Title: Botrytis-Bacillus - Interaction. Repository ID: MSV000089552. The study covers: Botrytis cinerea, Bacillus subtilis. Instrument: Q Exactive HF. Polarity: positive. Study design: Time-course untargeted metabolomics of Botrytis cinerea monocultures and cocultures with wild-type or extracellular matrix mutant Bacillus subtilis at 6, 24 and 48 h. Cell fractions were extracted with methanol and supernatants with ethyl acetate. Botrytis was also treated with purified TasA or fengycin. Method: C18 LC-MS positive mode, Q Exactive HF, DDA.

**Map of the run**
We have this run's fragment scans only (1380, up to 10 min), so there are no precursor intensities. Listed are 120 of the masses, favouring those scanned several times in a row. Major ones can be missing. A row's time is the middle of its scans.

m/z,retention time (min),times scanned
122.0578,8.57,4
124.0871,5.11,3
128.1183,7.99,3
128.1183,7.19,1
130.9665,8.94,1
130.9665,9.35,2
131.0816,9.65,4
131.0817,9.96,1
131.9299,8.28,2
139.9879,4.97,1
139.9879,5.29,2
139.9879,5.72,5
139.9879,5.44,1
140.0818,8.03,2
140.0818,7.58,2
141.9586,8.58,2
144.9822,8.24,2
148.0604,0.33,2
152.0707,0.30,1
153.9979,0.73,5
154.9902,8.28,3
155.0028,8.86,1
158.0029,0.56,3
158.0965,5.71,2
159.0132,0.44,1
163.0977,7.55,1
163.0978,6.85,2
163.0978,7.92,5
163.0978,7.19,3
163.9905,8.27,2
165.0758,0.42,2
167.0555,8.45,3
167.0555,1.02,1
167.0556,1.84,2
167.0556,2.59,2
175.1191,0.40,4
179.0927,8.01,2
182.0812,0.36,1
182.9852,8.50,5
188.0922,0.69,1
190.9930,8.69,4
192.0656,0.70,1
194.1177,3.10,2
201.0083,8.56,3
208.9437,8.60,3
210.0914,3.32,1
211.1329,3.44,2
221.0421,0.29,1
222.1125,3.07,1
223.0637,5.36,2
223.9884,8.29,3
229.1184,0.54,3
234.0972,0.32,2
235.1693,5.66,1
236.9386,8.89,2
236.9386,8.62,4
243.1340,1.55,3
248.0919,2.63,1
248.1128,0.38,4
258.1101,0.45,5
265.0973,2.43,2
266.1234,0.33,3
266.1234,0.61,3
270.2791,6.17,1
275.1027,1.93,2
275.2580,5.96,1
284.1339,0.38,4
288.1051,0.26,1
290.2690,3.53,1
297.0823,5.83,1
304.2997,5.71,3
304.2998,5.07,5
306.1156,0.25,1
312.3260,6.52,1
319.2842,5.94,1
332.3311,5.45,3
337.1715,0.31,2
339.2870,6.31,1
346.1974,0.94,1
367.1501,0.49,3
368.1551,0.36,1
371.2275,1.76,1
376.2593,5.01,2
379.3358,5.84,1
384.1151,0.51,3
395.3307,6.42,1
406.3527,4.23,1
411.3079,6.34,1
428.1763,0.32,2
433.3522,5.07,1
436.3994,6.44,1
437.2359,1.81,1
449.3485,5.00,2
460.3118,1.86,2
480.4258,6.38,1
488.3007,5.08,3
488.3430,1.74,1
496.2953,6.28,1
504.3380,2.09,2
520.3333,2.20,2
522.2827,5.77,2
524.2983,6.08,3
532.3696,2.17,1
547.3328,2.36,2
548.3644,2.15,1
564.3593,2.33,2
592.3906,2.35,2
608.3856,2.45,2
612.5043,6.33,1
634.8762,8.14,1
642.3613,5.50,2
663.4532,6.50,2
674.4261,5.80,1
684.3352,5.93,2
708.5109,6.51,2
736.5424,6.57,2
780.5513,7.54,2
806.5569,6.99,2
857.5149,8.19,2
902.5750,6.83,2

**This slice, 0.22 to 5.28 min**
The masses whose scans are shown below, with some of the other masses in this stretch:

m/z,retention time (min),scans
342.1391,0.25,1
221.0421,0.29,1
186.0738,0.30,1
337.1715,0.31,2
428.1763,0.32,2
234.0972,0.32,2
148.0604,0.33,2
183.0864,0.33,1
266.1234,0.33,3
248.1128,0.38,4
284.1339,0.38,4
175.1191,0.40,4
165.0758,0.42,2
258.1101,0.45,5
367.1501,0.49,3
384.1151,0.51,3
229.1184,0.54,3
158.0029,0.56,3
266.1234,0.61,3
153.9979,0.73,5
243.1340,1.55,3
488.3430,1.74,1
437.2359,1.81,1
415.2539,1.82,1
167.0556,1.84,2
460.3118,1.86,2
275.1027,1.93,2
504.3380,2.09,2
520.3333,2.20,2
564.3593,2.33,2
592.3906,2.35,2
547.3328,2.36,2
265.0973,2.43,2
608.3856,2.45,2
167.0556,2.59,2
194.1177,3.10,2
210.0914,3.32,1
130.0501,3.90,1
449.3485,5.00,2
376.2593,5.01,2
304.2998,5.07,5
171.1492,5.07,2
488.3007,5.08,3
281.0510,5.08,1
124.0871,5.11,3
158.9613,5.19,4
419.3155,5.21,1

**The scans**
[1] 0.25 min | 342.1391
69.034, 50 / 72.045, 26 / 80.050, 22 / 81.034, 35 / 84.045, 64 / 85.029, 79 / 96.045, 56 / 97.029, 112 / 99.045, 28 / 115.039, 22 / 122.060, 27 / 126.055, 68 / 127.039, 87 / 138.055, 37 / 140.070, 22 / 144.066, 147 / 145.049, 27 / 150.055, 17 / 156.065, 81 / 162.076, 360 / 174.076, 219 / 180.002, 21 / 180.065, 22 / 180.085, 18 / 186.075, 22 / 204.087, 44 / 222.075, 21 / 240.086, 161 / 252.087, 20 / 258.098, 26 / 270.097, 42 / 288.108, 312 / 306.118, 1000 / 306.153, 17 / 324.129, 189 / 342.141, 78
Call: C12H24NO10+; most likely C12H23NO10 as [M+H]+. No structure assigned. Estimated probability 0.98.
Peak formulas, by exact mass: 69.034 = C4H5O+; 84.045 = C4H6NO+; 85.029 = C4H5O2+; 96.045 = C5H6NO+; 97.029 = C5H5O2+; 126.055 = C6H8NO2+; 127.039 = C6H7O3+; 144.066 = C6H10NO3+; 156.065 = C7H10NO3+; 162.076 = C6H12NO4+; 174.076 = C7H12NO4+; 204.087 = C8H14NO5+; 240.086 = C11H14NO5+; 270.097 = C12H16NO6+; 288.108 = C12H18NO7+ (3 H2O lost); 342.141 = C12H24NO10+ precursor

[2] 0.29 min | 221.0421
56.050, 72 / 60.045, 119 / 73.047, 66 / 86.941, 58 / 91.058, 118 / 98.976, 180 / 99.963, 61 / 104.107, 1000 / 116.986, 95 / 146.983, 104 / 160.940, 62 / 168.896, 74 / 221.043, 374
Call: Ion formula C6H14KO6+; adduct and structure open. This ion alone may not settle the call.

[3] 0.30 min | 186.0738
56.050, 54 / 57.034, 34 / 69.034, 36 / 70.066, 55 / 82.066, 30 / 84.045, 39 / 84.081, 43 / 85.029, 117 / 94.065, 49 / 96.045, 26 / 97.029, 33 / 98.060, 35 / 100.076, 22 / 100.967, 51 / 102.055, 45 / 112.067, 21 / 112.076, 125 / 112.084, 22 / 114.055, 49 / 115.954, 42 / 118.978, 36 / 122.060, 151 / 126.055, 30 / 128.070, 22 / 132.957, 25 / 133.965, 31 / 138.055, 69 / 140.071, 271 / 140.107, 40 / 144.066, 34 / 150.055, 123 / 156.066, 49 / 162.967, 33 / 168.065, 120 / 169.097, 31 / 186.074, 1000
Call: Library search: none. No confident formula. Small ions: 144.066 C6H10NO3+, 114.055 C5H8NO2+, 102.055 C4H8NO2+, 100.076 C5H10NO+, 84.081 C5H10N+, 70.066 C4H8N+, 56.050 C3H6N+.

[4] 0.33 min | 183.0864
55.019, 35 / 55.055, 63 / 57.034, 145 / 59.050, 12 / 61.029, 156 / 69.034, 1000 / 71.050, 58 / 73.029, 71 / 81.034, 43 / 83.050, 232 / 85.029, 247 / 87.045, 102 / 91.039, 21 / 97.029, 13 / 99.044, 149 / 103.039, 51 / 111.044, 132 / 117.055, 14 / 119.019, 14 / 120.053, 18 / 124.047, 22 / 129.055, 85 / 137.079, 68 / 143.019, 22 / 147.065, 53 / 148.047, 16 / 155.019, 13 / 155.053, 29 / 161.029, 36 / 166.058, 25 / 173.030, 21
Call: Level 3: C6H14O6 | [M+H]+ | Mannitol or isomer | OCC(O)C(O)C(O)C(O)CO. Compound class: Organooxygen compounds.
Peak formulas, by exact mass: 55.019 = C3H3O+; 55.055 = C4H7+; 57.034 = C3H5O+; 59.050 = C3H7O+; 61.029 = C2H5O2+; 69.034 = C4H5O+; 71.050 = C4H7O+; 73.029 = C3H5O2+; 81.034 = C5H5O+; 83.050 = C5H7O+; 85.029 = C4H5O2+; 87.045 = C4H7O2+; 91.039 = C3H7O3+ (C3H8O3 lost); 99.044 = C5H7O2+; 103.039 = C4H7O3+; 111.044 = C6H7O2+; 117.055 = C5H9O3+; 129.055 = C6H9O3+ (3 H2O lost); 147.065 = C6H11O4+ (2 H2O lost)

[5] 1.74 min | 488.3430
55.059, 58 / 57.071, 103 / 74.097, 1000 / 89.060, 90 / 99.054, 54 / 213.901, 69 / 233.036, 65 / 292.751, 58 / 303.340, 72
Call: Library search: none. No confident formula. Small ions: 89.060 C4H9O2+, 74.097 C4H12N+, 57.071 C4H9+.

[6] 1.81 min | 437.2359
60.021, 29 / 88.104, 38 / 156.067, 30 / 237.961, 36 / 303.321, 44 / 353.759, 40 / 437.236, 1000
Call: Ion formula C18H38NaO10+; adduct and structure open. This ion alone may not settle the call.

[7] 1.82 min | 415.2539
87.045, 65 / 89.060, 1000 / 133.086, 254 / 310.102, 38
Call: Likely Nonaethylene glycol, OCCOCCOCCOCCOCCOCCOCCOCCOCCO (C18H38O10, [M+H]+). Estimated probability 0.77.
Possible structures for C18H38O10 [M+H]+ (probability): Nonaethylene glycol, OCCOCCOCCOCCOCCOCCOCCOCCOCCO 0.77; OCCOCCOCCOCC(COCCO)COCCOCCOCCO 0.03; none of these 0.20
Peak formulas, by exact mass: 87.045 = C4H7O2+; 89.060 = C4H9O2+ from *CCOCCO; 133.086 = C6H13O3+ from *CCOCCOCCO

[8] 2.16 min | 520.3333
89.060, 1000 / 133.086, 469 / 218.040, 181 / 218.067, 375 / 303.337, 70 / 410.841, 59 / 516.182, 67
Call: Ion formula probably C22H50NO12+. Estimated probability 0.81. Class: Organooxygen compounds.
Peak formulas, by exact mass: 89.060 = C4H9O2+; 133.086 = C6H13O3+; 218.067 = C8H12NO6+

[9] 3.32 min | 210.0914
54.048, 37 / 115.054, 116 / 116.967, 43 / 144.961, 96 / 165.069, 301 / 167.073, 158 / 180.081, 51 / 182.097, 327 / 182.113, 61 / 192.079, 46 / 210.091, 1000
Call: C14H12NO+; most likely C14H11NO as [M+H]+. No structure assigned. This scan alone may not settle the call. Estimated probability 0.83.
Peak formulas, by exact mass: 115.054 = C9H7+ (C5H5NO lost); 165.069 = C13H9+ (CH3NO lost); 167.073 = C12H9N+•; 180.081 = C13H10N+ (CH2O lost); 182.097 = C13H12N+ (CO lost); 210.091 = C14H12NO+ precursor

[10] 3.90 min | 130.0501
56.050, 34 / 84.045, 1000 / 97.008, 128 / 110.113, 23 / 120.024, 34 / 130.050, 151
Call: C5H8NO3+; most likely C5H7NO3 as [M+H]+. No structure assigned. Estimated probability 0.78. Class: Carboxylic acids and derivatives.
Possible structures for C5H7NO3 [M+H]+ (probability): Pyroglutamic acid, O=C1CCC(C(=O)O)N1 0.27; 5-hydroxy-2,3-dihydro-1H-pyrrole-2-carboxylic acid, O=C(O)C1CC=C(O)N1 0.04; none of these 0.69
Peak formulas, by exact mass: 84.045 = C4H6NO+ (CH2O2 lost); 130.050 = C5H8NO3+ precursor

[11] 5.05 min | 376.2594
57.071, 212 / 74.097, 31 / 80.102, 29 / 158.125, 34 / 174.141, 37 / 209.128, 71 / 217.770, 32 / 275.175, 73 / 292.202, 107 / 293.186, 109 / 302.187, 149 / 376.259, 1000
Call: Likely CC(C)(C)C(=O)Nc1cc(NC(=O)C(C)(C)C)cc(NC(=O)C(C)(C)C)c1 (C21H33N3O3, [M+H]+). Estimated probability 0.72. Class: Benzene and substituted derivatives.
Possible structures for C21H33N3O3 [M+H]+ (probability): CC(C)(C)C(=O)Nc1cc(NC(=O)C(C)(C)C)cc(NC(=O)C(C)(C)C)c1 0.72; none of these 0.28
Peak formulas, by exact mass: 57.071 = C4H9+ from *C(C)(C)C; 74.097 = C4H12N+; 174.141 = C13H18+•; 209.128 = C11H17N2O2+; 292.202 = C16H26N3O2+ from *Nc1cc(NC(=O)C(C)(C)C)cc(NC(=O)C(C)(C)C)c1; 293.186 = C16H25N2O3+ (C5H9N lost); 302.187 = C17H24N3O2+ (C4H10O lost); 376.259 = C21H34N3O3+ precursor

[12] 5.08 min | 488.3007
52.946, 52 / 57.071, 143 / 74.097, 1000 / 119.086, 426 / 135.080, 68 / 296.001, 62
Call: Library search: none. Tentative formulas, best first: C28H42NO6+, score 0.56. Assuming C28H42NO6+: assigned product ions: 135.080 C9H11O+, 119.086 C9H11+, 57.071 C4H9+.

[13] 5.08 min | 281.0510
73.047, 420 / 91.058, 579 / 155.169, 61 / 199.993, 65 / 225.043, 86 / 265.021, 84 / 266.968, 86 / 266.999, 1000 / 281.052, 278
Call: Likely siloxane background ion. Estimated probability 0.95.

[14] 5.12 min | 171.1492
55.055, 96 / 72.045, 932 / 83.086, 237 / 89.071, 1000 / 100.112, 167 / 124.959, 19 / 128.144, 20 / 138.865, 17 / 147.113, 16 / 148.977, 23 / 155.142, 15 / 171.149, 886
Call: C9H19N2O+; most likely C9H18N2O as [M+H]+. No structure assigned. Estimated probability 0.90.
Possible structures for C9H18N2O [M+H]+ (probability): 3-Cyclohexyl-1,1-dimethylurea, CN(C)C(=O)NC1CCCCC1 0.28; none of these 0.72
Peak formulas, by exact mass: 55.055 = C4H7+; 72.045 = C3H6NO+ (C6H13N lost); 83.086 = C6H11+ (C3H8N2O lost); 89.071 = C3H9N2O+ (C6H10 lost); 100.112 = C6H14N+ (C3H5NO lost); 171.149 = C9H19N2O+ precursor

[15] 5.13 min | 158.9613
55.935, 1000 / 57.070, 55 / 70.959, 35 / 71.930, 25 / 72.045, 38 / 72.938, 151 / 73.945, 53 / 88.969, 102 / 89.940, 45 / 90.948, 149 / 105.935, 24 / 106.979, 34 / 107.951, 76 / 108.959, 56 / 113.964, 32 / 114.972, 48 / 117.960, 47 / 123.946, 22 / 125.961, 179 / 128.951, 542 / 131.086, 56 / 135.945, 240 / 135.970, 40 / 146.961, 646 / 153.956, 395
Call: Likely inorganic or metal-containing ion. Estimated probability 0.80.

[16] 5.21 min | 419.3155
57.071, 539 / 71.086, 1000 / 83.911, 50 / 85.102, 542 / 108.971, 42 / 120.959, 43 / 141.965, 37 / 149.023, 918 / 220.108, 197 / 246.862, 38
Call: C26H43O4+; most likely C26H42O4 as [M+H]+. No structure assigned. Estimated probability 0.97. Class: Benzene and substituted derivatives.
Peak formulas, by exact mass: 57.071 = C4H9+; 71.086 = C5H11+; 85.102 = C6H13+; 149.023 = C8H5O3+

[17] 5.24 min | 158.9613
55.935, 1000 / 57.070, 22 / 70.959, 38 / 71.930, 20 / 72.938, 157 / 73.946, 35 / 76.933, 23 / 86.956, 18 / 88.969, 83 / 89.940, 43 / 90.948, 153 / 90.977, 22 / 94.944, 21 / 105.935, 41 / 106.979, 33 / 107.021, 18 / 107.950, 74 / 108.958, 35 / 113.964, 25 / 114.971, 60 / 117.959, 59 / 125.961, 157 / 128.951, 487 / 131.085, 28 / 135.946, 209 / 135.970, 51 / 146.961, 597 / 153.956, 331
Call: Likely salt cluster ion. Estimated probability 0.80.

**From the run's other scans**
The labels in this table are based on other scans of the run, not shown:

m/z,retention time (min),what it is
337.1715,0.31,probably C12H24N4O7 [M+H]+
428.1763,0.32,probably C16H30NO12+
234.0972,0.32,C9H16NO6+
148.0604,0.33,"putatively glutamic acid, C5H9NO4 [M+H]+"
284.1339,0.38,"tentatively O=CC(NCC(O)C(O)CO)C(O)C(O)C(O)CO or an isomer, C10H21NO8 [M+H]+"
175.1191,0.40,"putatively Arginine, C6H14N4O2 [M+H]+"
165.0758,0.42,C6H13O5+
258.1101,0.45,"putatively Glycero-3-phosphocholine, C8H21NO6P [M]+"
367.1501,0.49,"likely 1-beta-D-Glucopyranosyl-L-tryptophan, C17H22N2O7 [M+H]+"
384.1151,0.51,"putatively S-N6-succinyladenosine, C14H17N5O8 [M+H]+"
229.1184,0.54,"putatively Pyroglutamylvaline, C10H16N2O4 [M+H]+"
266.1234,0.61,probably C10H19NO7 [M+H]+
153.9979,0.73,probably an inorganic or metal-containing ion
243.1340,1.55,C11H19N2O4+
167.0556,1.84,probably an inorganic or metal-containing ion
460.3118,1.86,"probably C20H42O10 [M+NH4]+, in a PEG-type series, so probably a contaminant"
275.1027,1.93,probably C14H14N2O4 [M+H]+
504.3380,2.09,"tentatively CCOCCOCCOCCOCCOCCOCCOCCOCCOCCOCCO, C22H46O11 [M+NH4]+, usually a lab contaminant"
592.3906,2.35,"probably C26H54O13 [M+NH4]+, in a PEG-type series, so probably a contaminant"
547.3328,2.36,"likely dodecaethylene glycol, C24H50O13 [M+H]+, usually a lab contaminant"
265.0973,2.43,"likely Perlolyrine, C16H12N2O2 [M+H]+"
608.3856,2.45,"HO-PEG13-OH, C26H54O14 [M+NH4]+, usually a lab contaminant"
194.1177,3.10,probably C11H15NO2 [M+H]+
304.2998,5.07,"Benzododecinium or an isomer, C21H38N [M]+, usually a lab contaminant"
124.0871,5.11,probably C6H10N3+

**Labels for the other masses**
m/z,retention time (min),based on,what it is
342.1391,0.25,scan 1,probably C12H23NO10 [M+H]+
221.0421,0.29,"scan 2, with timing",probably [M+K]+ of the molecule that gives 183.0864 (tentatively Mannitol or an isomer)
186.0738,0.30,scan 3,unassigned
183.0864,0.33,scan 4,"tentatively Mannitol or an isomer, C6H14O6 [M+H]+"
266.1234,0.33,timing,probably [M+H-H2O]+ of the molecule that gives 284.1339 (tentatively O=CC(NCC(O)C(O)CO)C(O)C(O)C(O)CO or an isomer)
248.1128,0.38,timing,probably [M+H-2H2O]+ of the molecule that gives 284.1339 (tentatively O=CC(NCC(O)C(O)CO)C(O)C(O)C(O)CO or an isomer)
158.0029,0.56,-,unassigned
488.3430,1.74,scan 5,unassigned
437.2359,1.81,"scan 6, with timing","probably [M+Na]+ of the molecule that gives 415.2539 (likely Nonaethylene glycol), usually a lab contaminant"
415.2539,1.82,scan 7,"likely Nonaethylene glycol, C18H38O10 [M+H]+, usually a lab contaminant"
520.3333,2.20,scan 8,tentatively C22H50NO12+
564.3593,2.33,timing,"probably [M+NH4]+ of the molecule that gives 547.3328 (likely dodecaethylene glycol), usually a lab contaminant"
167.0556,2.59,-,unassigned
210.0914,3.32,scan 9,probably C14H11NO [M+H]+
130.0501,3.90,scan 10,probably C5H7NO3 [M+H]+
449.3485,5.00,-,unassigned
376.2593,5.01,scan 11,"likely CC(C)(C)C(=O)Nc1cc(NC(=O)C(C)(C)C)cc(NC(=O)C(C)(C)C)c1, C21H33N3O3 [M+H]+, usually a lab contaminant"
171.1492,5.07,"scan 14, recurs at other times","probably C9H18N2O [M+H]+ (perhaps background, or a peak's tail)"
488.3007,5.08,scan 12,unassigned
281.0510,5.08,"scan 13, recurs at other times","probably a siloxane background ion (perhaps background, or a peak's tail)"
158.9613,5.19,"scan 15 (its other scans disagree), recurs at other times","probably an inorganic or metal-containing ion (perhaps background, or a peak's tail)"
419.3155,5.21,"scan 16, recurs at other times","probably C26H42O4 [M+H]+ (perhaps background, or a peak's tail)"

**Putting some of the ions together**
- At 0.33 min, 2 masses probably come from one molecule, tentatively Mannitol or an isomer (C6H14O6): 183.0864 [M+H]+ and 221.0421 [M+K]+.
- At 0.38 min, 3 masses probably come from one molecule, tentatively O=CC(NCC(O)C(O)CO)C(O)C(O)C(O)CO or an isomer (C10H21NO8): 284.1339 [M+H]+, 266.1234 [M+H-H2O]+ and 248.1128 [M+H-2H2O]+.
- At 1.82 min, 2 masses probably come from one molecule, likely Nonaethylene glycol (C18H38O10), usually a lab contaminant: 415.2539 [M+H]+ and 437.2359 [M+Na]+.
- At 2.36 min, 2 masses probably come from one molecule, likely dodecaethylene glycol (C24H50O13), usually a lab contaminant: 547.3328 [M+H]+ and 564.3593 [M+NH4]+.